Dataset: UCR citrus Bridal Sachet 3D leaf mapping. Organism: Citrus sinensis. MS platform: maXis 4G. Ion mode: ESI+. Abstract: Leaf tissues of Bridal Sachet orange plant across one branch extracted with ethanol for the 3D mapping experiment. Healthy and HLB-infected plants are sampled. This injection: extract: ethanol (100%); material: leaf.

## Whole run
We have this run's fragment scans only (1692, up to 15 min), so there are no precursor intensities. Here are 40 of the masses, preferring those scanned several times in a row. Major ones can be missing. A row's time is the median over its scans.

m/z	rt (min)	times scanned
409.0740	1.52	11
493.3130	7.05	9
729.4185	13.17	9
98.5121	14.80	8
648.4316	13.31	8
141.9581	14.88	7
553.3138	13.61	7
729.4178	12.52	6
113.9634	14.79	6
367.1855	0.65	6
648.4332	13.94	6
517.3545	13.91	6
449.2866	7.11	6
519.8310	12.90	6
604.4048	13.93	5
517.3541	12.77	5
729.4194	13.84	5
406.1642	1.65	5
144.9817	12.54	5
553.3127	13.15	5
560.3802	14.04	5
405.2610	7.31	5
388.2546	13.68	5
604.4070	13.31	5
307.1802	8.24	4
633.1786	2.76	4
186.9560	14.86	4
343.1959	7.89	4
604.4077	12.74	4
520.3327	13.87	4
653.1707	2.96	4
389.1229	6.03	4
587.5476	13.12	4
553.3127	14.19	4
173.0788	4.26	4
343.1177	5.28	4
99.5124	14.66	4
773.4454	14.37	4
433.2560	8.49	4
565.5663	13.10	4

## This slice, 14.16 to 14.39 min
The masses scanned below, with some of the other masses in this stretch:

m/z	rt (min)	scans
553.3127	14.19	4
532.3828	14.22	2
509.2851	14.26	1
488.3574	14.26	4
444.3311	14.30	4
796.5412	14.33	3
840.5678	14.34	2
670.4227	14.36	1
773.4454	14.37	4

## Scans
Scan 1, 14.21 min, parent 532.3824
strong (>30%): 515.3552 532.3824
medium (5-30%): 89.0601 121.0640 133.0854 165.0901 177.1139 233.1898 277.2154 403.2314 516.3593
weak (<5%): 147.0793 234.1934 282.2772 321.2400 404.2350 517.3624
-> [M+NH4]+ of C28H50O8, probably CC(C)(C)CC(C)(C)c1ccc(OCCOCCOCCOCCOCCOCCOCCO)cc1. Estimated probability 0.76.
Possible structures for C28H50O8 [M+NH4]+ (probability):
  CC(C)(C)CC(C)(C)c1ccc(OCCOCCOCCOCCOCCOCCOCCO)cc1: 0.76
  CCCCCC(C)(C)c1ccc(OCCOCCOCCOCCOCCOCCOCCO)cc1: 0.04
  not listed: 0.20
Peak assignments:
  532.3824 C28H54NO8+ (precursor)
  515.3552 C28H51O8+
  403.2314 C20H35O8+ from *c1ccc(OCCOCCOCCOCCOCCOCCOCCO)cc1
  277.2154 C18H29O2+ from *CCOCCOc1ccc(C(C)(C)CC(C)(C)C)cc1
  165.0901 C10H13O2+
  147.0793 C10H11O+
  121.0640 C8H9O+

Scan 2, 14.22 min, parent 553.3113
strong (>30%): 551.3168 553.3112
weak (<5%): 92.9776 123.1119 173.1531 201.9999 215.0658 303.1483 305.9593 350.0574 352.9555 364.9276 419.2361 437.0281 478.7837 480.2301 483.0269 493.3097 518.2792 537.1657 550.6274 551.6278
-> Ion formula C28H50KO8+; adduct and structure open. This ion alone may not settle the call.

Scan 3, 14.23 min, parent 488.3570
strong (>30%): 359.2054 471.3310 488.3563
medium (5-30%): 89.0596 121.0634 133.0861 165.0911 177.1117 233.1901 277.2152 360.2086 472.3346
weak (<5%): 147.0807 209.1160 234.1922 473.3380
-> [M+NH4]+ of C26H46O7, probably CC(C)(C)CC(C)(C)c1ccc(OCCOCCOCCOCCOCCOCCO)cc1. Estimated probability 0.76. Likely class: Benzene and substituted derivatives.
Possible structures for C26H46O7 [M+NH4]+ (probability):
  CC(C)(C)CC(C)(C)c1ccc(OCCOCCOCCOCCOCCOCCO)cc1: 0.76
  not listed: 0.24
Peak assignments:
  488.3563 C26H50NO7+ (precursor)
  471.3310 C26H47O7+
  359.2054 C18H31O7+ from *c1ccc(OCCOCCOCCOCCOCCOCCO)cc1
  165.0911 C10H13O2+
  147.0807 C10H11O+
  121.0634 C8H9O+

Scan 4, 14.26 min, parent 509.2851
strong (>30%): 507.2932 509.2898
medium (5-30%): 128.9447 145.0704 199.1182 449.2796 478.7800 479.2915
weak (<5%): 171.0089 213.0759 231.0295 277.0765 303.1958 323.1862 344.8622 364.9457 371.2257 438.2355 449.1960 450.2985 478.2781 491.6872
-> Best ion formula, uncertain: C26H46KO7+. This ion alone may not settle the call.

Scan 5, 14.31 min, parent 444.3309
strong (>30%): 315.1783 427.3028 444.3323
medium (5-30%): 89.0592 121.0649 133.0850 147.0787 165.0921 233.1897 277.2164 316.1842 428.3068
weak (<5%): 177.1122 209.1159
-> [M+NH4]+ of C24H42O6, probably CC(C)(C)CC(C)(C)c1ccc(OCCOCCOCCOCCOCCO)cc1. Estimated probability 0.75. Likely class: Benzene and substituted derivatives.
Possible structures for C24H42O6 [M+NH4]+ (probability):
  CC(C)(C)CC(C)(C)c1ccc(OCCOCCOCCOCCOCCO)cc1: 0.75
  CCCCCC(C)(C)c1ccc(OCCOCCOCCOCCOCCO)cc1: 0.05
  not listed: 0.20
Peak assignments:
  444.3323 C24H46NO6+ (precursor)
  427.3028 C24H43O6+
  315.1783 C16H27O6+ from *c1ccc(OCCOCCOCCOCCOCCO)cc1
  147.0787 C10H11O+
  121.0649 C8H9O+

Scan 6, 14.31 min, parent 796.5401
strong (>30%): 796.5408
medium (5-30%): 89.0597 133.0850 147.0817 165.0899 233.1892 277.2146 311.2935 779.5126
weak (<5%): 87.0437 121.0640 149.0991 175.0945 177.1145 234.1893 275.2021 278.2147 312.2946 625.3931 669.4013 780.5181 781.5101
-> [M+NH4]+ of C40H74O14; best candidate, uncertain: Triton X-100.13, CC(C)(C)CC(C)(C)c1ccc(OCCOCCOCCOCCOCCOCCOCCOCCOCCOCCOCCOCCOCCO)cc1. Estimated probability 0.69.
Possible structures for C40H74O14 [M+NH4]+ (probability):
  Triton X-100.13, CC(C)(C)CC(C)(C)c1ccc(OCCOCCOCCOCCOCCOCCOCCOCCOCCOCCOCCOCCOCCO)cc1: 0.69
  not listed: 0.31
Peak assignments:
  796.5408 C40H78NO14+ (precursor)
  779.5126 C40H75O14+
  669.4013 C32H61O14+
  311.2935 C20H39O2+
  277.2146 C18H29O2+
  275.2021 C18H27O2+
  175.0945 C8H15O4+
  165.0899 C10H13O2+
  121.0640 C8H9O+
  89.0597 C4H9O2+
  87.0437 C4H7O2+

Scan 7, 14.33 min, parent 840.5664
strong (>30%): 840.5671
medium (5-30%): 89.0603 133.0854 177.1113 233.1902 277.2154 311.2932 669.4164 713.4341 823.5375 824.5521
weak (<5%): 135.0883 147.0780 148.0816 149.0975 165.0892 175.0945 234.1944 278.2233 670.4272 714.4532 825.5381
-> Best ion formula, uncertain: C42H82NO15+. Estimated probability 0.58.
Possible structures for C42H78O15 [M+NH4]+ (probability):
  Triton X-100.14, CC(C)(C)CC(C)(C)c1ccc(OCCOCCOCCOCCOCCOCCOCCOCCOCCOCCOCCOCCOCCOCCO)cc1: 0.10
  CCCCCCCCc1ccc(OCCOCCOCCOCCOCCOCCOCCOCCOCCOCCOCCOCCOCCOCCO)cc1: 0.07
  not listed: 0.83
Peak assignments:
  840.5671 C42H82NO15+ (precursor)
  823.5375 C42H79O15+
  713.4341 C34H65O15+
  311.2932 C20H39O2+
  277.2154 C18H29O2+
  175.0945 C8H15O4+
  165.0892 C10H13O2+
  89.0603 C4H9O2+

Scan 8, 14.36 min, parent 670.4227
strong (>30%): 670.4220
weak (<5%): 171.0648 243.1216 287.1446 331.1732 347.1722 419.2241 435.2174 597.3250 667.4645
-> Ion formula C28H64NO16+; adduct and structure open. This ion alone may not settle the call. Estimated probability 0.93.
Peak assignments:
  670.4220 C28H64NO16+ (precursor)
  331.1732 C16H27O7+
  287.1446 C21H19O+
  243.1216 C12H19O5+
  171.0648 C8H11O4+

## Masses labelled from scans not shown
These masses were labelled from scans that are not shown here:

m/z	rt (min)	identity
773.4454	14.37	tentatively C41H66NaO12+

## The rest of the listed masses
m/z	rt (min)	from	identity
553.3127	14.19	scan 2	probably C28H50KO8+
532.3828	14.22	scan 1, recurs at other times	likely CC(C)(C)CC(C)(C)c1ccc(OCCOCCOCCOCCOCCOCCOCCO)cc1, C28H50O8 [M+NH4]+, usually a lab contaminant (perhaps background, or a peak's tail)
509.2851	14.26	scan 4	tentatively C26H46KO7+
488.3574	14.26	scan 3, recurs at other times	likely CC(C)(C)CC(C)(C)c1ccc(OCCOCCOCCOCCOCCOCCO)cc1, C26H46O7 [M+NH4]+, usually a lab contaminant (perhaps background, or a peak's tail)
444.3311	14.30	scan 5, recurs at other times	likely CC(C)(C)CC(C)(C)c1ccc(OCCOCCOCCOCCOCCO)cc1, C24H42O6 [M+NH4]+, usually a lab contaminant (perhaps background, or a peak's tail)
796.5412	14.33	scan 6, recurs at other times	tentatively Triton X-100.13, C40H74O14 [M+NH4]+, usually a lab contaminant (perhaps background, or a peak's tail)
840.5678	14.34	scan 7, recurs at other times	tentatively C42H82NO15+ (perhaps background, or a peak's tail)
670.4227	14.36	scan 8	probably C28H64NO16+